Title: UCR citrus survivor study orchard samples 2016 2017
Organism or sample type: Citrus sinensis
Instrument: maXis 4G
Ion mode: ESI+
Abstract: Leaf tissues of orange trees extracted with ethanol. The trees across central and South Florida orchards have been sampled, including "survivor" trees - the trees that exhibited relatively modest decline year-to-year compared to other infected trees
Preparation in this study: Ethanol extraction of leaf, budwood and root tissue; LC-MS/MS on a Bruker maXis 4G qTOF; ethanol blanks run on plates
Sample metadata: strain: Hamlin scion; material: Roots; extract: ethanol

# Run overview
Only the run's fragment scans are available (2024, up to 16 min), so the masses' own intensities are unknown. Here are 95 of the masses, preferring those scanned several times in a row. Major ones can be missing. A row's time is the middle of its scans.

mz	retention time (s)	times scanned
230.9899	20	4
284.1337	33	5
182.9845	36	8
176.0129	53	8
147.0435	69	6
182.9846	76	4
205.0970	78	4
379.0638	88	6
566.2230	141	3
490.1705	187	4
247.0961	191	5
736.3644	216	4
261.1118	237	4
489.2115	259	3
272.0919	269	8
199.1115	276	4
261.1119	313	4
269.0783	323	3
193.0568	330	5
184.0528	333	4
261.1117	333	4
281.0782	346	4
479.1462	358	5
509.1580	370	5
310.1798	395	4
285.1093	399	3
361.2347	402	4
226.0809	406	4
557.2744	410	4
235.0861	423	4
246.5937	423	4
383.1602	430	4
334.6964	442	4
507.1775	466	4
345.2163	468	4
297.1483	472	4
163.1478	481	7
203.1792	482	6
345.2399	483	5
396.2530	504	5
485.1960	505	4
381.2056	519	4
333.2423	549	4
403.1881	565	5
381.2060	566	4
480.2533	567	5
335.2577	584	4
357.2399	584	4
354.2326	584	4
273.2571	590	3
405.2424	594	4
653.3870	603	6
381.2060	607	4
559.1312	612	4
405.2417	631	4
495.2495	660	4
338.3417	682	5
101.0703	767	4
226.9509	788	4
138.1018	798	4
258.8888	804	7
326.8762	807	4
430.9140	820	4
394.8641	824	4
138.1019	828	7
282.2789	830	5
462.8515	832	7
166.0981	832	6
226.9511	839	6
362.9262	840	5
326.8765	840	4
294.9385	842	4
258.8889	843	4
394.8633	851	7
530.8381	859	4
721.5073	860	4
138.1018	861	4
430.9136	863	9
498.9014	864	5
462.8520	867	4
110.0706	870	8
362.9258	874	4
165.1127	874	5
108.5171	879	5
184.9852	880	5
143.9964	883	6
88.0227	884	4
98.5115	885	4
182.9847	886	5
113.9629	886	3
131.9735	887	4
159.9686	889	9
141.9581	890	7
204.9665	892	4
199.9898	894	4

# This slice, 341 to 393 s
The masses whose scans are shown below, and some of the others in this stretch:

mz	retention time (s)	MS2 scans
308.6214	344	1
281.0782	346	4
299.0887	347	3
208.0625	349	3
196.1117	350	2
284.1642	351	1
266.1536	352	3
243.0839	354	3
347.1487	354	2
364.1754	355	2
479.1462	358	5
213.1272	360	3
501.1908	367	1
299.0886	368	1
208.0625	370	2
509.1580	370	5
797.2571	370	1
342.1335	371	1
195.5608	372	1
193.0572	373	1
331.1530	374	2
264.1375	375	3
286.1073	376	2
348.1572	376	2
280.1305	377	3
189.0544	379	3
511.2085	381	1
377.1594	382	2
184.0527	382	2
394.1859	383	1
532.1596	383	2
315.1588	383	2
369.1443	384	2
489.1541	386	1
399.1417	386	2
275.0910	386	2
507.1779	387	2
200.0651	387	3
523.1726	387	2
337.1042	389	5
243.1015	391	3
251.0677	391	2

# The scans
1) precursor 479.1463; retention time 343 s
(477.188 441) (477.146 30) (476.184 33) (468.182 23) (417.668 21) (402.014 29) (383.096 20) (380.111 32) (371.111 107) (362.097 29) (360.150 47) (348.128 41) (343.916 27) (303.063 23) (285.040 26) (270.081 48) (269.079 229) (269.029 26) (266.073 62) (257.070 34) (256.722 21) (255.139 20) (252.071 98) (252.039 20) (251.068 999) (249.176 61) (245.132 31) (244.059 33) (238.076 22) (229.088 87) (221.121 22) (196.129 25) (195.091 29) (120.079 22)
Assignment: The ion is C28H24NaO6+. This scan alone may not settle the call.

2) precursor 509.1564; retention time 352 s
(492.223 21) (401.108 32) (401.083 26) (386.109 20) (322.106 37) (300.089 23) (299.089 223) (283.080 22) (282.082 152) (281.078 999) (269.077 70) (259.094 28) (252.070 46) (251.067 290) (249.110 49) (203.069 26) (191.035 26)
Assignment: C29H26NaO7+; most likely C29H26O7 as [M+Na]+. No structure assigned. This scan alone may not settle the call.
Peak formulas, by exact mass: 269.077 = C14H14NaO4+

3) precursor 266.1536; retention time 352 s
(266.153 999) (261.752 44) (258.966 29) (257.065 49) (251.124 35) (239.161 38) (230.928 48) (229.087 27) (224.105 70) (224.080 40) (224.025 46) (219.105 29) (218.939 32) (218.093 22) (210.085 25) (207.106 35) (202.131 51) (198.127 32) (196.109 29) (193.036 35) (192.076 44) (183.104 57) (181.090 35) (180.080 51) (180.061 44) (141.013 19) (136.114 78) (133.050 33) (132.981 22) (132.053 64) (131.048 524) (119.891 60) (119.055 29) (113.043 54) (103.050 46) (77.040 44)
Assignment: Tentative composition C18H20NO+.
Structure candidates for C18H19NO [M+H]+, most likely first: 3-phenyl-N-(4-propan-2-ylphenyl)prop-2-enamide, CC(C)c1ccc(NC(=O)C=Cc2ccccc2)cc1, p=0.20; other, p=0.80
Peak formulas, by exact mass: 266.153 = C18H20NO+ precursor; 224.105 = C15H14NO+; 198.127 = C14H16N+; 180.080 = C13H10N+; 131.048 = C9H7O+

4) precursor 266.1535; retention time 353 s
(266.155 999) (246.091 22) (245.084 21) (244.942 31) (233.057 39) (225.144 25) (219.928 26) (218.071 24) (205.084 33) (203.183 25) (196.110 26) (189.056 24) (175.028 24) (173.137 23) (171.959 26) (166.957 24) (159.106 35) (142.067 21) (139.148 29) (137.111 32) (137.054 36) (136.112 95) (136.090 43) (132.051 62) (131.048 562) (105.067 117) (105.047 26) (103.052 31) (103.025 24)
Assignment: C18H20NO+; most likely C18H19NO as [M+H]+. No structure assigned. This scan alone may not settle the call.
Peak formulas, by exact mass: 266.155 = C18H20NO+ precursor; 136.112 = C9H14N+; 131.048 = C9H7O+

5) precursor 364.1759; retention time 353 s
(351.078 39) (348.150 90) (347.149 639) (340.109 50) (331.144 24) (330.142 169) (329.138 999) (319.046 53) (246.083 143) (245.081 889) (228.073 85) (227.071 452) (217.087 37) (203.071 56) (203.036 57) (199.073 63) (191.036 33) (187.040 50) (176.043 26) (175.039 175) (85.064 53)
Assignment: [M+NH4]+ of C19H22O6; a weak lead is CC(C)CC(=O)OC1C(O)c2c(ccc3ccc(=O)oc23)OC1(C)C or something close to it. Class: Coumarins and derivatives.
Structure candidates for C19H22O6 [M+NH4]+, most likely first: CC(C)CC(=O)OC1C(O)c2c(ccc3ccc(=O)oc23)OC1(C)C, p=0.34; CC(C)CC(=O)OC1c2c(ccc3ccc(=O)oc23)OC(C)(C)C1O, p=0.08; CCC(C)C(=O)OC1C(O)c2c(ccc3ccc(=O)oc23)OC1(C)C, p=0.06; CCC(C)C(=O)OC1c2c(ccc3ccc(=O)oc23)OC(C)(C)C1O, p=0.03; other, p=0.49
Peak formulas, by exact mass: 347.149 = C19H23O6+; 329.138 = C19H21O5+; 245.081 = C14H13O4+; 187.040 = C11H7O3+; 175.039 = C10H7O3+; 85.064 = C5H9O+

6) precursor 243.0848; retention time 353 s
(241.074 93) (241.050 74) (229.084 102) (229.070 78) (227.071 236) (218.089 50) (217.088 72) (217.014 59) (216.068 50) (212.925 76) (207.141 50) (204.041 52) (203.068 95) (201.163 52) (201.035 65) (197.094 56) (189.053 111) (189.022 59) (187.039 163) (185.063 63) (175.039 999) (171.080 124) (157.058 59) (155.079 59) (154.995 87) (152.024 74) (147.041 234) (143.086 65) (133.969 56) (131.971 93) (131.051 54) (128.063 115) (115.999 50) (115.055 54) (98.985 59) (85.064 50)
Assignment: Mass differences fit 3 H2O to 189.053. By mass alone: 143.086 C11H11+, 115.055 C9H7+. Tentative formulas, best first: C11H15O6+, score 0.18. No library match.

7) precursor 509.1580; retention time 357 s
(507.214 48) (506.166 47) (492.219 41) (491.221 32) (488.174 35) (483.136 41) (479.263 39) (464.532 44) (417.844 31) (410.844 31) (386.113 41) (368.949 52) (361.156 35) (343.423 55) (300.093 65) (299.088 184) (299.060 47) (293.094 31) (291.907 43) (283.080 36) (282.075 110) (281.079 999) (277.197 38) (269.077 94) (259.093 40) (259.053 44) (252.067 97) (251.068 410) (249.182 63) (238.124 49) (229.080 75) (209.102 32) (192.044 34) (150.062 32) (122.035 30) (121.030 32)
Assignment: C29H26NaO7+; most likely C29H26O7 as [M+Na]+. No structure assigned. This scan alone may not settle the call.
Peak formulas, by exact mass: 483.136 = C27H24NaO7+; 269.077 = C14H14NaO4+

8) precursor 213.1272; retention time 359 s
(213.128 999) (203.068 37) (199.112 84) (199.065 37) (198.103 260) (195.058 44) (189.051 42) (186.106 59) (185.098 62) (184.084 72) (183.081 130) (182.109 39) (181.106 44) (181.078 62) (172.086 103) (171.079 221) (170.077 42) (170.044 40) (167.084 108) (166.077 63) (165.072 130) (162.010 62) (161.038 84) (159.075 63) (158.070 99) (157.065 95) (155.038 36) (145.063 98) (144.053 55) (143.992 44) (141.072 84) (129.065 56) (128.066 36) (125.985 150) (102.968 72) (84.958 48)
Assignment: Tentative composition C15H17O+.

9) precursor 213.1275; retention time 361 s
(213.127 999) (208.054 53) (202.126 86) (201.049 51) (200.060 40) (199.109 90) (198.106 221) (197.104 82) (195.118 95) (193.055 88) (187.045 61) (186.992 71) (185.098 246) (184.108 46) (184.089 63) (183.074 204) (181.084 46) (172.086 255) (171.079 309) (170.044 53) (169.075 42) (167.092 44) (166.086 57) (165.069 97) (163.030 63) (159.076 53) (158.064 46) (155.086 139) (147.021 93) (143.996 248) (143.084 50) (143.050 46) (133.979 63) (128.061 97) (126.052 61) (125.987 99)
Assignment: Tentative composition C15H17O+.

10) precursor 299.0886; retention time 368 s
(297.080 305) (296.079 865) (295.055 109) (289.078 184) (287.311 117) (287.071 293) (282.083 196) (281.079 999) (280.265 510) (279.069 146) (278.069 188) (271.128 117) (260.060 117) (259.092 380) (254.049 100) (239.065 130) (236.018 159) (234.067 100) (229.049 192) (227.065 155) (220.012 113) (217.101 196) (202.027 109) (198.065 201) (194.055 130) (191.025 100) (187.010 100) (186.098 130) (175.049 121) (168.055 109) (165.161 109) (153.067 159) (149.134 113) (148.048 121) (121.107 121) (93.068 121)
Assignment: Tentative composition C15H16NaO5+. Some main peaks are unassigned, so the spectrum may be mixed.

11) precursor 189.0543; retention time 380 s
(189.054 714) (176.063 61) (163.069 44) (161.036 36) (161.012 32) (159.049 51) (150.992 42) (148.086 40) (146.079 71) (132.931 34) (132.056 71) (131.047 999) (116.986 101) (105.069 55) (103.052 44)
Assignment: Tentative composition C11H9O3+. This scan alone may not settle the call.
Peak formulas, by exact mass: 189.054 = C11H9O3+ precursor; 131.047 = C9H7O+; 105.069 = C8H9+

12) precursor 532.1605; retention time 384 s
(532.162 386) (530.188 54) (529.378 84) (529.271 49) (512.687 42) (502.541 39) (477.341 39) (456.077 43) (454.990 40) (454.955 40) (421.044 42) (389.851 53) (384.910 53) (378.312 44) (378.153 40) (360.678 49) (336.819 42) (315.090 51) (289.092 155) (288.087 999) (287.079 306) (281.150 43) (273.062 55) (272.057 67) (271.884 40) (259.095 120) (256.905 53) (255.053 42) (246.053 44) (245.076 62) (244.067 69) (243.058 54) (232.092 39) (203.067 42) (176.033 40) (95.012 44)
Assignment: Tentative composition C29H26NO9+.
Structure candidates for C29H25NO9 [M+H]+, most likely first: COc1cc(O)c2c(=O)c3ccc(O)c(OC4c5c(ccc6ccc(=O)oc56)OC(C)(C)C4O)c3n(C)c2c1, p=0.14; COc1cc(O)c2c(=O)c3ccc(OC)c(OC4c5c(ccc6ccc(=O)oc56)OC(C)(C)C4O)c3[nH]c2c1, p=0.10; other, p=0.76
Peak formulas, by exact mass: 532.162 = C29H26NO9+ precursor; 288.087 = C15H14NO5+; 259.095 = C15H15O4+; 244.067 = C6H14NO9+; 176.033 = C9H6NO3+; 95.012 = C5H3O2+

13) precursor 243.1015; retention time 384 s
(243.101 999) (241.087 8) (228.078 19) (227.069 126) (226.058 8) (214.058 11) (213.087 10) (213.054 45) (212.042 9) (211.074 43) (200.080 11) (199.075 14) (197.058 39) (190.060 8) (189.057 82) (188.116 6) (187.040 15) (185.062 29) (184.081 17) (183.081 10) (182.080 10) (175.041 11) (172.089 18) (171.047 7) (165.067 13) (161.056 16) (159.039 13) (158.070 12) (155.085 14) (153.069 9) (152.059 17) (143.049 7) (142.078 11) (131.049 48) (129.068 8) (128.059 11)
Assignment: C15H15O3+; most likely C15H14O3 as [M+H]+. No structure assigned. Class: Coumarins and derivatives.
Structure candidates for C15H14O3 [M+H]+, most likely first: Citrubuntin, C=C(C)C=Cc1cc2ccc(=O)oc2cc1OC, p=0.19; other, p=0.81
Peak formulas, by exact mass: 243.101 = C15H15O3+ precursor; 227.069 = C14H11O3+; 213.054 = C13H9O3+; 211.074 = C14H11O2+; 199.075 = C13H11O2+; 197.058 = C13H9O2+; 187.040 = C11H7O3+; 183.081 = C13H11O+; 155.085 = C12H11+; 153.069 = C12H9+; 143.049 = C10H7O+; 131.049 = C9H7O+; 129.068 = C10H9+

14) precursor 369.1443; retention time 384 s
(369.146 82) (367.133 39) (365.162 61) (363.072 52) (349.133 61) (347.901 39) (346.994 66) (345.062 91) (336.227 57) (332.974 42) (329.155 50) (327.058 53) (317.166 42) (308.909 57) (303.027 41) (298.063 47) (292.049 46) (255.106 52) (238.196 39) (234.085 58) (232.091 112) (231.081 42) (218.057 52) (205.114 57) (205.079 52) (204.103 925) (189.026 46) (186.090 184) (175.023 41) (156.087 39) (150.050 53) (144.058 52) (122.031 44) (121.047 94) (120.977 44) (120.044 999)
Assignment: C20H21N2O5+; most likely C20H20N2O5 as [M+H]+. No structure assigned.
Structure candidates for C20H20N2O5 [M+H]+, most likely first: CC(C)C(C(=O)Nc1ccc(C(=O)O)cc1)N1C(=O)COc2ccccc21, p=0.15; other, p=0.85
Peak formulas, by exact mass: 369.146 = C20H21N2O5+ precursor; 231.081 = C17H11O+; 204.103 = C12H14NO2+; 186.090 = C12H12NO+; 120.044 = C7H6NO+

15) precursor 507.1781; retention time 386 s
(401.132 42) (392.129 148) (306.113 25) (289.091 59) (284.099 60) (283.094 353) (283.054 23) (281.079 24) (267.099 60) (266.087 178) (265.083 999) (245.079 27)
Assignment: Tentative composition C30H28NaO6+.
Peak formulas, by exact mass: 401.132 = C23H22NaO5+

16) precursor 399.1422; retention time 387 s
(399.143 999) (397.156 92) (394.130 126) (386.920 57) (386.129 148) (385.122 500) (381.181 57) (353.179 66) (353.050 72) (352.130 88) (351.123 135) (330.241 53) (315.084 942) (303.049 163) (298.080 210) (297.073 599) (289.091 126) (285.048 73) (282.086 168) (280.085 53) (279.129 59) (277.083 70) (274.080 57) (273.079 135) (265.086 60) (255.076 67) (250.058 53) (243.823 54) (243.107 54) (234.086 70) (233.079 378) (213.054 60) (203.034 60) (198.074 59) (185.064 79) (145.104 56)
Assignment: C20H24NaO7+; most likely C20H24O7 as [M+Na]+. No structure assigned.
Peak formulas, by exact mass: 399.143 = C20H24NaO7+ precursor; 385.122 = C19H22NaO7+; 265.086 = C17H13O3+; 213.054 = C13H9O3+; 203.034 = C11H7O4+; 185.064 = C5H13O7+

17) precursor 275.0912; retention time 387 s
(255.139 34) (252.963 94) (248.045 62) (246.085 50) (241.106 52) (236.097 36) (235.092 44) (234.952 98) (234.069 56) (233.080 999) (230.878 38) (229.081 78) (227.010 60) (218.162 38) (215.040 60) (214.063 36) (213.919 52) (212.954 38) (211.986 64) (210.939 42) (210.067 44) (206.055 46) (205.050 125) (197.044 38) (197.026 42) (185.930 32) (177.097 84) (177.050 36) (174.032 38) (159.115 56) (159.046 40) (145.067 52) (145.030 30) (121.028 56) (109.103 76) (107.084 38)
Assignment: Tentative composition C15H15O5+.
Peak formulas, by exact mass: 233.080 = C13H13O4+; 205.050 = C11H9O4+; 159.115 = C12H15+; 121.028 = C7H5O2+

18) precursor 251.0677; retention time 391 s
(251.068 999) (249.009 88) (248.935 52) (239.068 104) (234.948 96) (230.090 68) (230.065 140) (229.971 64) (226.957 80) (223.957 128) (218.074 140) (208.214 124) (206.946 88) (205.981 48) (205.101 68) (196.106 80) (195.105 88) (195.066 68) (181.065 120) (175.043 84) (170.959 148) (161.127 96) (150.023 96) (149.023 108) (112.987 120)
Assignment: The ion is C14H12NaO3+. This ion alone may not settle the call.

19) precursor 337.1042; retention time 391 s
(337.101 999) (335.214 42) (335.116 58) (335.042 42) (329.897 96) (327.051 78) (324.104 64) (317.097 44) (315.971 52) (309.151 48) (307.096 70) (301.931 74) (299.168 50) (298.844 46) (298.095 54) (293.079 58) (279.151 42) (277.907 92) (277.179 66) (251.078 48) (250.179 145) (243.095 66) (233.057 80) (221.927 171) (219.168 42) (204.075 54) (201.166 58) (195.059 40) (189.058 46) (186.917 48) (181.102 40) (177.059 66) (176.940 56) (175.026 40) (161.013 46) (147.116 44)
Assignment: Mass differences fit HF to 317.097. No confident formula. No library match.

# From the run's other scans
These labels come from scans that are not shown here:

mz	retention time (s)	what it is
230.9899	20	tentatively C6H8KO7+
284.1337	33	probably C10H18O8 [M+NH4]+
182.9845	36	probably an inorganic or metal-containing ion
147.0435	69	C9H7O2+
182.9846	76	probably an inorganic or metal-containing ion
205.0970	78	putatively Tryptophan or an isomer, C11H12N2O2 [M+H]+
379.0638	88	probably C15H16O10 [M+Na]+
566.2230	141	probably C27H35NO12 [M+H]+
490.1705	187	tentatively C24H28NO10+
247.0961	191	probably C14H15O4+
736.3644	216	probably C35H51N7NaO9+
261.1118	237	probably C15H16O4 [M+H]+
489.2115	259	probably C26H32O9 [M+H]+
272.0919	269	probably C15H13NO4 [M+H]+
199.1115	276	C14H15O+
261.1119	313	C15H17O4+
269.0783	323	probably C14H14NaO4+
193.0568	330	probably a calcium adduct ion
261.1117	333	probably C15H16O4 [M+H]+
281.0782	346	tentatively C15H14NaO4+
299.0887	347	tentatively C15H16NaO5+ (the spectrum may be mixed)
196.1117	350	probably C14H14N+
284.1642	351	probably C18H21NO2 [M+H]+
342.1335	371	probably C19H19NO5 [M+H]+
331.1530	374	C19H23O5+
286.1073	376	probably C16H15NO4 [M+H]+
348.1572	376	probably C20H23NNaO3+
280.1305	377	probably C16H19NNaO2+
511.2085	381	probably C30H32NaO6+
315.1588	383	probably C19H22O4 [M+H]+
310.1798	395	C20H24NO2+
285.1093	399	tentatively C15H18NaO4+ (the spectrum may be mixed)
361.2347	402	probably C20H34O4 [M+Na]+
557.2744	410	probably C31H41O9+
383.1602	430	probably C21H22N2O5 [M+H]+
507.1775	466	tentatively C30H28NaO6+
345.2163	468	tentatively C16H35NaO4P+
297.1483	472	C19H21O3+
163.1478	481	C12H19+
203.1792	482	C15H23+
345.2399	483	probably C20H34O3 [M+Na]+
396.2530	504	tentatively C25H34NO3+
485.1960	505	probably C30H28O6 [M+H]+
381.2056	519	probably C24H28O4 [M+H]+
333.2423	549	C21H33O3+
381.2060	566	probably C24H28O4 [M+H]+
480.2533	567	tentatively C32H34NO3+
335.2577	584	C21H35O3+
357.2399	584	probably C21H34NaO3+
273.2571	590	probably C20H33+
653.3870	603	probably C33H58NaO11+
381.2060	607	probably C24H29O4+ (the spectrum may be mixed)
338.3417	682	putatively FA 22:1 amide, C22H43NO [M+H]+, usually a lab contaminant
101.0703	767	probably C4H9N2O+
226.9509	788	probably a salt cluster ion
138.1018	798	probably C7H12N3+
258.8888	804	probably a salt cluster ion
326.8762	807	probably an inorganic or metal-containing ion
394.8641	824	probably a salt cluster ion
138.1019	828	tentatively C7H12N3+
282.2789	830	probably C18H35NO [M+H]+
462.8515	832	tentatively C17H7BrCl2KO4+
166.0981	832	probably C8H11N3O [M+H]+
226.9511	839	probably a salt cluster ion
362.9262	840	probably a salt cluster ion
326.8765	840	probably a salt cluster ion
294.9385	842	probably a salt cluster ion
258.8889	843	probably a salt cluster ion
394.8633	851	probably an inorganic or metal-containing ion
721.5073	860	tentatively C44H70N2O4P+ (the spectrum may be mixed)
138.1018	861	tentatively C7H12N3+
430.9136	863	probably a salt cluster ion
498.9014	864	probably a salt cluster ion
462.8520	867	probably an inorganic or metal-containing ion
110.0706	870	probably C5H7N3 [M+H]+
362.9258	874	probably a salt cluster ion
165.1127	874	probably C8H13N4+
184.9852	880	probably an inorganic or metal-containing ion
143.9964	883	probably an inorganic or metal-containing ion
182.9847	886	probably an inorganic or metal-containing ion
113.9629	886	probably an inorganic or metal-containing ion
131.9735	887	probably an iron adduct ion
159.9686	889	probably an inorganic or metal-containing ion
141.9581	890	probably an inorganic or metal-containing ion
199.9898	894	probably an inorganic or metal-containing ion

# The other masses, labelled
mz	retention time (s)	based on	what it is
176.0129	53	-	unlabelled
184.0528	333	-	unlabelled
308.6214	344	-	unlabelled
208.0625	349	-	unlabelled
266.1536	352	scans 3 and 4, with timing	probably [M+H-H2O]+ of the molecule that gives 284.1642 (C18H21NO2)
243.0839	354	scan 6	unlabelled
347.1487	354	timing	probably [M+H]+ of the molecule that gives 364.1754 (C19H22O6)
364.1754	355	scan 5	tentatively CC(C)CC(=O)OC1C(O)c2c(ccc3ccc(=O)oc23)OC1(C)C or an isomer, C19H22O6 [M+NH4]+
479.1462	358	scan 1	probably C28H24NaO6+
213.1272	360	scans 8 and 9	tentatively C15H17O+
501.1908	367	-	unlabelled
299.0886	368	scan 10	tentatively C15H16NaO5+ (the spectrum may be mixed)
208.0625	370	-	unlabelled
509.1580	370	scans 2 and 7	probably C29H26O7 [M+Na]+
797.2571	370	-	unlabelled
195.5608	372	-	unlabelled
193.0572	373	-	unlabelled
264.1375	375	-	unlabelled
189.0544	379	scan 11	tentatively C11H9O3+
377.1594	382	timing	probably [M+H]+ of the molecule that gives 399.1417 (C20H24O7)
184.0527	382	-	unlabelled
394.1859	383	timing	probably [M+NH4]+ of the molecule that gives 399.1417 (C20H24O7)
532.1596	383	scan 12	tentatively C29H26NO9+
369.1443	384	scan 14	probably C20H20N2O5 [M+H]+
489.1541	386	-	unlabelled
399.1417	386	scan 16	probably C20H24O7 [M+Na]+
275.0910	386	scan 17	tentatively C15H15O5+
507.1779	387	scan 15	tentatively C30H28NaO6+
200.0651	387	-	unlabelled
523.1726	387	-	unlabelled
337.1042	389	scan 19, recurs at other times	unlabelled (perhaps background, or a peak's tail)
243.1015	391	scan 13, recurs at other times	probably C15H14O3 [M+H]+ (perhaps background, or a peak's tail)
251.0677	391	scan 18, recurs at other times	probably C14H12NaO3+ (perhaps background, or a peak's tail)
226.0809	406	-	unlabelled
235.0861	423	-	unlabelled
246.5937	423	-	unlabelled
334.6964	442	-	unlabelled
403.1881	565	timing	probably [M+Na]+ of the molecule that gives 381.2060 (C24H28O4)
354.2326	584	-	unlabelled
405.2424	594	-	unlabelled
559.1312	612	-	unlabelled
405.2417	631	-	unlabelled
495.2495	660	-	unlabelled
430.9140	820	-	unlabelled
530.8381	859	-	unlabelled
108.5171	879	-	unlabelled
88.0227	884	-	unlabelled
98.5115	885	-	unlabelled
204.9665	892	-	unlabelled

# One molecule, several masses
- At 351 s, 2 masses probably come from one molecule, C18H21NO2: 284.1642 [M+H]+ and 266.1536 [M+H-H2O]+.
- At 355 s, 2 masses probably come from one molecule, tentatively CC(C)CC(=O)OC1C(O)c2c(ccc3ccc(=O)oc23)OC1(C)C or an isomer (C19H22O6): 364.1754 [M+NH4]+ and 347.1487 [M+H]+.
- At 386 s, 3 masses probably come from one molecule, C20H24O7: 399.1417 [M+Na]+, 377.1594 [M+H]+ and 394.1859 [M+NH4]+.
- At 566 s, 2 masses probably come from one molecule, C24H28O4: 381.2060 [M+H]+ and 403.1881 [M+Na]+.